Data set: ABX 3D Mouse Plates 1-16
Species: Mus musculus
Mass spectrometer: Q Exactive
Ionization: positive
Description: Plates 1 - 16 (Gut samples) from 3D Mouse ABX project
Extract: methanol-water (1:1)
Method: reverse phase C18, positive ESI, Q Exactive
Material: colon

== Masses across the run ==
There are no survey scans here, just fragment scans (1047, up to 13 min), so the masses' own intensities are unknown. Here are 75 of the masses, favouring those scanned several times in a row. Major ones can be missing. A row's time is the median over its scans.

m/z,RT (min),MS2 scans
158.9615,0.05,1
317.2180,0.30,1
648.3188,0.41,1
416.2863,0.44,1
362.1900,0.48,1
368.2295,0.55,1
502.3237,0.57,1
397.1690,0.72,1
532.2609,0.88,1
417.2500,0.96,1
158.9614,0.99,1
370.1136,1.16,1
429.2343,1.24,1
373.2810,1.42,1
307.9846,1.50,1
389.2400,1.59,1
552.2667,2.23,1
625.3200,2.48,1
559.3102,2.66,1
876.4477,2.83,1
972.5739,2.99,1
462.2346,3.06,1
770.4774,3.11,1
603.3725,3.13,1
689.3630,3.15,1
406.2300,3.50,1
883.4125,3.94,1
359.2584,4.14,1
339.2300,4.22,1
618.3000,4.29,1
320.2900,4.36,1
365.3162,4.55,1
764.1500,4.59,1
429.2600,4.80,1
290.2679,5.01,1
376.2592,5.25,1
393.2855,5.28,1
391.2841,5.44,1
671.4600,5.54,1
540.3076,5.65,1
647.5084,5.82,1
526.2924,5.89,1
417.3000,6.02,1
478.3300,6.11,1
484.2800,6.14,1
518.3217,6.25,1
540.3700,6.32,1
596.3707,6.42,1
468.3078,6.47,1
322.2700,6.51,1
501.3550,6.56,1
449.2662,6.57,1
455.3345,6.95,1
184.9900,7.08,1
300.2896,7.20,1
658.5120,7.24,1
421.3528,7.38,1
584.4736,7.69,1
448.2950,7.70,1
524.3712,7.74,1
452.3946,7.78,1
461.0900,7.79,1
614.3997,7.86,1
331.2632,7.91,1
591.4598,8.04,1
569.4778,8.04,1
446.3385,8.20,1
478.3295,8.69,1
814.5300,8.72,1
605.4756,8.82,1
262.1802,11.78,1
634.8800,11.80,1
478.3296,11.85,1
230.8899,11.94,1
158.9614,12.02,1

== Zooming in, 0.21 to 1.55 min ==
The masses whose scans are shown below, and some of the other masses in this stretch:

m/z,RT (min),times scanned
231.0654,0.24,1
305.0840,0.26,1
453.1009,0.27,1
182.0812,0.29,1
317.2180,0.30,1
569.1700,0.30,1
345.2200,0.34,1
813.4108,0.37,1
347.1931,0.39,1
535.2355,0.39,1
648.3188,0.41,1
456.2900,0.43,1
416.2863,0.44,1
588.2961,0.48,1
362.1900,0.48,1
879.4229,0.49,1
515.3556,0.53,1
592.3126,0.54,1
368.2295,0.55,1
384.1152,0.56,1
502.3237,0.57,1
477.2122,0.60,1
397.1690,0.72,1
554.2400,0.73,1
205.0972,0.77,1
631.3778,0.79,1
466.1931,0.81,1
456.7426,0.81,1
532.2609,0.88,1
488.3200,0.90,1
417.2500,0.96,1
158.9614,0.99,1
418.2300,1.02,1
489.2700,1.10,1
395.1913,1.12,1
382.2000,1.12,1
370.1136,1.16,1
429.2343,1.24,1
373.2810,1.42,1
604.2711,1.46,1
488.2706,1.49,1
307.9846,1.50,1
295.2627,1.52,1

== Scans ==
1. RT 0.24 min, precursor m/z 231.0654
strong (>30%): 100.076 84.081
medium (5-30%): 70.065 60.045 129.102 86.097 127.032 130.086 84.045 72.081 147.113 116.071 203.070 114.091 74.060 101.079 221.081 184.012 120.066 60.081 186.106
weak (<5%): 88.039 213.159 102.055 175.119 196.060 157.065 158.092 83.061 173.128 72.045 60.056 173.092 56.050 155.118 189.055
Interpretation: Neutral losses: CO to 203.070. By mass alone: 120.066 C4H10NO3+, 116.071 C5H10NO2+, 114.091 C6H12NO+, 100.076 C5H10NO+, 86.097 C5H12N+, 84.081 C5H10N+, 84.045 C4H6NO+, 74.060 C3H8NO+, 72.081 C4H10N+, 70.065 C4H8N+, 60.081 C3H10N+, 60.045 C2H6NO+. Commonly read as 86.097 (leucine or isoleucine immonium), 84.081 (lysine or pipecolate immonium), 70.065 (proline immonium), though other structures fit.

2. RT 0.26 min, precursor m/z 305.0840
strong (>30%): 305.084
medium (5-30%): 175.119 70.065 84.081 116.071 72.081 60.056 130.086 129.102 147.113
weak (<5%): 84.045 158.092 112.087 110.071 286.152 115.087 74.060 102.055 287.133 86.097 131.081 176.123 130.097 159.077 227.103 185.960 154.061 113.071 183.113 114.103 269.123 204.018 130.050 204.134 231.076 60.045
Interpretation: By mass alone: 159.077 C6H11N2O3+, 158.092 C6H12N3O2+, 131.081 C5H11N2O2+, 130.097 C5H12N3O+, 130.086 C6H12NO2+, 116.071 C5H10NO2+, 115.087 C5H11N2O+, 114.103 C5H12N3+, 113.071 C5H9N2O+, 112.087 C5H10N3+, 110.071 C5H8N3+, 102.055 C4H8NO2+, 86.097 C5H12N+, 84.081 C5H10N+, 84.045 C4H6NO+, 74.060 C3H8NO+, 72.081 C4H10N+, 70.065 C4H8N+. Commonly read as 84.081 (lysine or pipecolate immonium), 84.045 (glutamate or glutamine fragment), 70.065 (proline immonium), though other structures fit.

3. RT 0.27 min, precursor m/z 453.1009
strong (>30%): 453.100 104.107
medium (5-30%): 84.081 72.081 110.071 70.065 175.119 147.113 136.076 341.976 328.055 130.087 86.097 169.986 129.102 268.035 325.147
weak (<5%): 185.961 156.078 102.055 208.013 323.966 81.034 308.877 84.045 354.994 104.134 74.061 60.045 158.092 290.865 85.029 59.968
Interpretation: Likely glycerol-3-phosphoethanolamine, NCCOP(=O)(O)OCC(O)CO (C5H14NO6P, [2M+Na]+). Class: Glycerophospholipids. Another ion of the same compound would help confirm this.
Peak formulas, by exact mass:
m/z 60.045 C2H6NO+
m/z 70.065 C4H8N+
m/z 72.081 C4H10N+
m/z 74.061 C3H8NO+
m/z 81.034 C5H5O+
m/z 84.045 C4H6NO+
m/z 84.081 C5H10N+
m/z 85.029 C4H5O2+
m/z 86.097 C5H12N+
m/z 102.055 C4H8NO2+
m/z 104.107 C5H14NO+
m/z 129.102 C6H13N2O+
m/z 130.087 C6H12NO2+
m/z 136.076 C8H10NO+
m/z 147.113 C6H15N2O2+
m/z 169.986 C2H5NO6P+
m/z 328.055 C6H20NO10P2+
m/z 453.100 precursor

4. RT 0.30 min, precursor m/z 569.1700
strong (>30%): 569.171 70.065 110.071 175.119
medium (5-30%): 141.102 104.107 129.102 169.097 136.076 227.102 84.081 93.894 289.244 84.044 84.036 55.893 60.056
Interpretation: By mass alone: 136.076 C8H10NO+, 129.102 C6H13N2O+, 110.071 C5H8N3+, 104.107 C5H14NO+, 84.081 C5H10N+, 70.065 C4H8N+. Commonly read as 136.076 (tyrosine immonium), 110.071 (histidine immonium), 104.107 (choline), though other structures fit. Tentative formulas, best first: C19H25N10O11+, score 0.14.

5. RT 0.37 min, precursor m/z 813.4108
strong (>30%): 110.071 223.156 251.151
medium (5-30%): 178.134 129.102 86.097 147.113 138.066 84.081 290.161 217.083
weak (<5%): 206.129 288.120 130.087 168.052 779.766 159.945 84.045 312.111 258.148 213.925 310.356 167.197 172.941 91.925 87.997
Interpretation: Tentative composition C34H57N10O13+.
Peak formulas, by exact mass:
m/z 84.081 C5H10N+
m/z 86.097 C5H12N+
m/z 110.071 C5H8N3+
m/z 129.102 C6H13N2O+
m/z 130.087 C6H12NO2+
m/z 138.066 C6H8N3O+
m/z 147.113 C6H15N2O2+
m/z 168.052 C5H6N5O2+
m/z 178.134 C10H16N3+
m/z 206.129 C11H16N3O+
m/z 223.156 C11H19N4O+
m/z 251.151 C12H19N4O2+

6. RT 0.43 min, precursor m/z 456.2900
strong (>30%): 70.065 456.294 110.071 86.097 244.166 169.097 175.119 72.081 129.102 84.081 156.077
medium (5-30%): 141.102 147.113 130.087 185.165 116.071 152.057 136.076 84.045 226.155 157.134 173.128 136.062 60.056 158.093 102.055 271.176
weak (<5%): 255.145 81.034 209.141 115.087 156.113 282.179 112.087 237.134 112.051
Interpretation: By mass alone: 173.128 C8H17N2O2+, 169.097 C8H13N2O2+, 158.093 C6H12N3O2+, 157.134 C8H17N2O+, 156.077 C6H10N3O2+, 147.113 C6H15N2O2+, 141.102 C7H13N2O+, 136.076 C8H10NO+, 130.087 C6H12NO2+, 129.102 C6H13N2O+, 116.071 C5H10NO2+, 110.071 C5H8N3+, 102.055 C4H8NO2+, 86.097 C5H12N+, 84.081 C5H10N+, 84.045 C4H6NO+, 72.081 C4H10N+, 70.065 C4H8N+. Commonly read as 110.071 (histidine immonium), 86.097 (leucine or isoleucine immonium), 84.081 (lysine or pipecolate immonium), though other structures fit.

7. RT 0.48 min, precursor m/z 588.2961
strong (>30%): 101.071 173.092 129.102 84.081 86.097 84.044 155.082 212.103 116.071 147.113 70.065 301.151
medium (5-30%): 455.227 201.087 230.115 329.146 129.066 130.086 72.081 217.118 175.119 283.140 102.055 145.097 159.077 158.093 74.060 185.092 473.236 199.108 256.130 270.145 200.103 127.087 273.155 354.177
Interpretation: C24H42N7O10+; most likely C24H41N7O10 as [M+H]+. No structure assigned.
Peak formulas, by exact mass:
m/z 70.065 C4H8N+
m/z 72.081 C4H10N+
m/z 74.060 C3H8NO+
m/z 84.044 C4H6NO+
m/z 84.081 C5H10N+
m/z 86.097 C5H12N+
m/z 101.071 C4H9N2O+
m/z 102.055 C4H8NO2+
m/z 116.071 C5H10NO2+
m/z 127.087 C6H11N2O+
m/z 129.066 C5H9N2O2+
m/z 129.102 C6H13N2O+
m/z 130.086 C6H12NO2+
m/z 145.097 C6H13N2O2+
m/z 147.113 C6H15N2O2+
m/z 155.082 C7H11N2O2+
m/z 158.093 C6H12N3O2+
m/z 159.077 C6H11N2O3+
m/z 173.092 C7H13N2O3+
m/z 175.119 C6H15N4O2+
m/z 185.092 C8H13N2O3+
m/z 199.108 C9H15N2O3+
m/z 200.103 C8H14N3O3+
m/z 201.087 C8H13N2O4+
m/z 212.103 C9H14N3O3+
m/z 217.118 C9H17N2O4+
m/z 270.145 C12H20N3O4+
m/z 273.155 C9H19N7O3+•
m/z 473.236 C19H33N6O8+

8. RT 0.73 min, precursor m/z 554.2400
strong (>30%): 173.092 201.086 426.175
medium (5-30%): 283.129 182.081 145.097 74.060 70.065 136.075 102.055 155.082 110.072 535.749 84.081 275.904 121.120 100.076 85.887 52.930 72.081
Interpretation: By mass alone: 173.092 C7H13N2O3+, 155.082 C7H11N2O2+, 145.097 C6H13N2O2+, 110.072 C5H8N3+, 102.055 C4H8NO2+, 100.076 C5H10NO+, 84.081 C5H10N+, 74.060 C3H8NO+, 72.081 C4H10N+, 70.065 C4H8N+.

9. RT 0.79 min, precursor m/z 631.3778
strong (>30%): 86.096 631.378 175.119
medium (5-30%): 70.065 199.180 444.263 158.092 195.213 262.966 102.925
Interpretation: C27H51N8O9+; most likely C27H50N8O9 as [M+H]+. No structure assigned. Class: Polypeptides.
Peak formulas, by exact mass:
m/z 70.065 C4H8N+
m/z 86.096 C5H12N+
m/z 158.092 C6H12N3O2+
m/z 175.119 C6H15N4O2+
m/z 199.180 C11H23N2O+
m/z 631.378 precursor

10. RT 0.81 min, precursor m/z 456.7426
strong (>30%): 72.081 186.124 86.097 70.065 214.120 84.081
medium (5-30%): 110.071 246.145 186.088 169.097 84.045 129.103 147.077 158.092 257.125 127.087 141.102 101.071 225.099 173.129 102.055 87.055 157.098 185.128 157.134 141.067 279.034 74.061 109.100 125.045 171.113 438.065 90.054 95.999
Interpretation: By mass alone: 173.129 C8H17N2O2+, 171.113 C8H15N2O2+, 169.097 C8H13N2O2+, 158.092 C6H12N3O2+, 157.134 C8H17N2O+, 147.077 C5H11N2O3+, 141.102 C7H13N2O+, 129.103 C6H13N2O+, 127.087 C6H11N2O+, 110.071 C5H8N3+, 102.055 C4H8NO2+, 101.071 C4H9N2O+, 87.055 C3H7N2O+, 86.097 C5H12N+, 84.081 C5H10N+, 84.045 C4H6NO+, 74.061 C3H8NO+, 72.081 C4H10N+, 70.065 C4H8N+. Commonly read as 110.071 (histidine immonium), 86.097 (leucine or isoleucine immonium), 84.081 (lysine or pipecolate immonium), though other structures fit.

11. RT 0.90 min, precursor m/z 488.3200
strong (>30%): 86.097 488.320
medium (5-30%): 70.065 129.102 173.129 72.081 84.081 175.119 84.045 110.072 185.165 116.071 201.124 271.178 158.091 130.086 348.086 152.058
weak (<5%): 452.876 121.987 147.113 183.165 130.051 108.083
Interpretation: By mass alone: 173.129 C8H17N2O2+, 130.086 C6H12NO2+, 129.102 C6H13N2O+, 116.071 C5H10NO2+, 110.072 C5H8N3+, 86.097 C5H12N+, 84.081 C5H10N+, 84.045 C4H6NO+, 72.081 C4H10N+, 70.065 C4H8N+. Commonly read as 86.097 (leucine or isoleucine immonium), 84.081 (lysine or pipecolate immonium), 70.065 (proline immonium), though other structures fit.

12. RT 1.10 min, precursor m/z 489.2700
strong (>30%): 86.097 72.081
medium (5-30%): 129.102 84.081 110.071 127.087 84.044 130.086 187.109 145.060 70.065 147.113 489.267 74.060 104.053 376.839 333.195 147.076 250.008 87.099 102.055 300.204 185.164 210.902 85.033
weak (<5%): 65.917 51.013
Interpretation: By mass alone: 147.113 C6H15N2O2+, 145.060 C5H9N2O3+, 130.086 C6H12NO2+, 127.087 C6H11N2O+, 110.071 C5H8N3+, 102.055 C4H8NO2+, 86.097 C5H12N+, 84.081 C5H10N+, 84.044 C4H6NO+, 74.060 C3H8NO+, 72.081 C4H10N+, 70.065 C4H8N+. Commonly read as 86.097 (leucine or isoleucine immonium), 84.081 (lysine or pipecolate immonium), though other structures fit.

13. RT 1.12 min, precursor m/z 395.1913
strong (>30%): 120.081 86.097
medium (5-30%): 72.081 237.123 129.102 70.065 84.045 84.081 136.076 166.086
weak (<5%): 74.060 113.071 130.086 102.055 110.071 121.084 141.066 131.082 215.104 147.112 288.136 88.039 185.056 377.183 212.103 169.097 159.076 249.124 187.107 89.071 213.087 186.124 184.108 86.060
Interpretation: C18H27N4O6+; most likely C18H26N4O6 as [M+H]+. No structure assigned. This scan alone may not settle the call.
Peak formulas, by exact mass:
m/z 70.065 C4H8N+
m/z 72.081 C4H10N+
m/z 84.045 C4H6NO+
m/z 84.081 C5H10N+
m/z 86.097 C5H12N+
m/z 120.081 C8H10N+
m/z 129.102 C6H13N2O+
m/z 136.076 C8H10NO+
m/z 166.086 C9H12NO2+
m/z 237.123 C12H17N2O3+

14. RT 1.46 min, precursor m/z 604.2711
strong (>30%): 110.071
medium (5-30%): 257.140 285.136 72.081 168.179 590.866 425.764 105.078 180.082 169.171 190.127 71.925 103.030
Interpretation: Tentative composition C27H38N7O9+.
Peak formulas, by exact mass:
m/z 72.081 C4H10N+
m/z 110.071 C5H8N3+
m/z 169.171 C10H21N2+
m/z 257.140 C14H17N4O+
m/z 285.136 C15H17N4O2+

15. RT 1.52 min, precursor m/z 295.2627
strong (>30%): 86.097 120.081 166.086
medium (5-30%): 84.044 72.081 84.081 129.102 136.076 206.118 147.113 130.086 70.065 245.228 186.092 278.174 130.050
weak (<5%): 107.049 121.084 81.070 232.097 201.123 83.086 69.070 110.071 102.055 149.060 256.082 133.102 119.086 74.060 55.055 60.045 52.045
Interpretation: By mass alone: 86.097 C5H12N+, 84.081 C5H10N+, 84.044 C4H6NO+, 72.081 C4H10N+, 70.065 C4H8N+. Commonly read as 86.097 (leucine or isoleucine immonium), 84.081 (lysine or pipecolate immonium), 84.044 (glutamate or glutamine fragment), though other structures fit.

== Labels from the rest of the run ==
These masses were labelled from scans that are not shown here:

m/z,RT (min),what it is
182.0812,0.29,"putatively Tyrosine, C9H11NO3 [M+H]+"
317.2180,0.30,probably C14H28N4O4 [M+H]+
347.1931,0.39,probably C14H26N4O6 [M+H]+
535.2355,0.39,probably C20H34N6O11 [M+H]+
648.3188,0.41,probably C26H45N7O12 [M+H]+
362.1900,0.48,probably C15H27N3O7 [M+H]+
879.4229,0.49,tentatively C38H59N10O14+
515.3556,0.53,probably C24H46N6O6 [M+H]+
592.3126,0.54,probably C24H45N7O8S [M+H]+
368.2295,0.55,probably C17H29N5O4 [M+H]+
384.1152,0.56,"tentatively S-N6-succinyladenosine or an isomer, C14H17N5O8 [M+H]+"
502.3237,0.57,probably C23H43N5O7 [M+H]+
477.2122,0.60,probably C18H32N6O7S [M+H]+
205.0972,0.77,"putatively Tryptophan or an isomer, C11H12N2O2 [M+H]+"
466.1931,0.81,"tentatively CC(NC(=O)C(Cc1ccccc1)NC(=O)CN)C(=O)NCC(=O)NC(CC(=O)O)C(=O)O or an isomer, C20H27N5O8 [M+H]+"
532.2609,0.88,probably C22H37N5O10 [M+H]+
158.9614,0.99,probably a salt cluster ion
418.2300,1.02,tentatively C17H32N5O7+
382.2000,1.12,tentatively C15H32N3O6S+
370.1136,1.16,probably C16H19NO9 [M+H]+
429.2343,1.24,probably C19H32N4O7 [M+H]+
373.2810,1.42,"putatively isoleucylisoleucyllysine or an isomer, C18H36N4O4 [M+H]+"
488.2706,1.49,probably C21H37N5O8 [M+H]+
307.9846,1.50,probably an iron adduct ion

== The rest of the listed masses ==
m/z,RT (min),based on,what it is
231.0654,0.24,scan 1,not assigned
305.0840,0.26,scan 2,not assigned
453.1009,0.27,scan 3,"likely glycerol-3-phosphoethanolamine, C5H14NO6P [2M+Na]+"
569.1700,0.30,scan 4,not assigned
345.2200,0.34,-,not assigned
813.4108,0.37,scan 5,tentatively C34H57N10O13+
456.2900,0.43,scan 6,not assigned
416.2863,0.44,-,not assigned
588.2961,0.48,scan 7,probably C24H41N7O10 [M+H]+
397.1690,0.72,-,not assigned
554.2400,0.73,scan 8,not assigned
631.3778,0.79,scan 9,probably C27H50N8O9 [M+H]+
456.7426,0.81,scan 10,not assigned
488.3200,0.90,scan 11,not assigned
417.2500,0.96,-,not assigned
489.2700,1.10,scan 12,not assigned
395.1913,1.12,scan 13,probably C18H26N4O6 [M+H]+
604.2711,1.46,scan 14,tentatively C27H38N7O9+
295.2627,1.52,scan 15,not assigned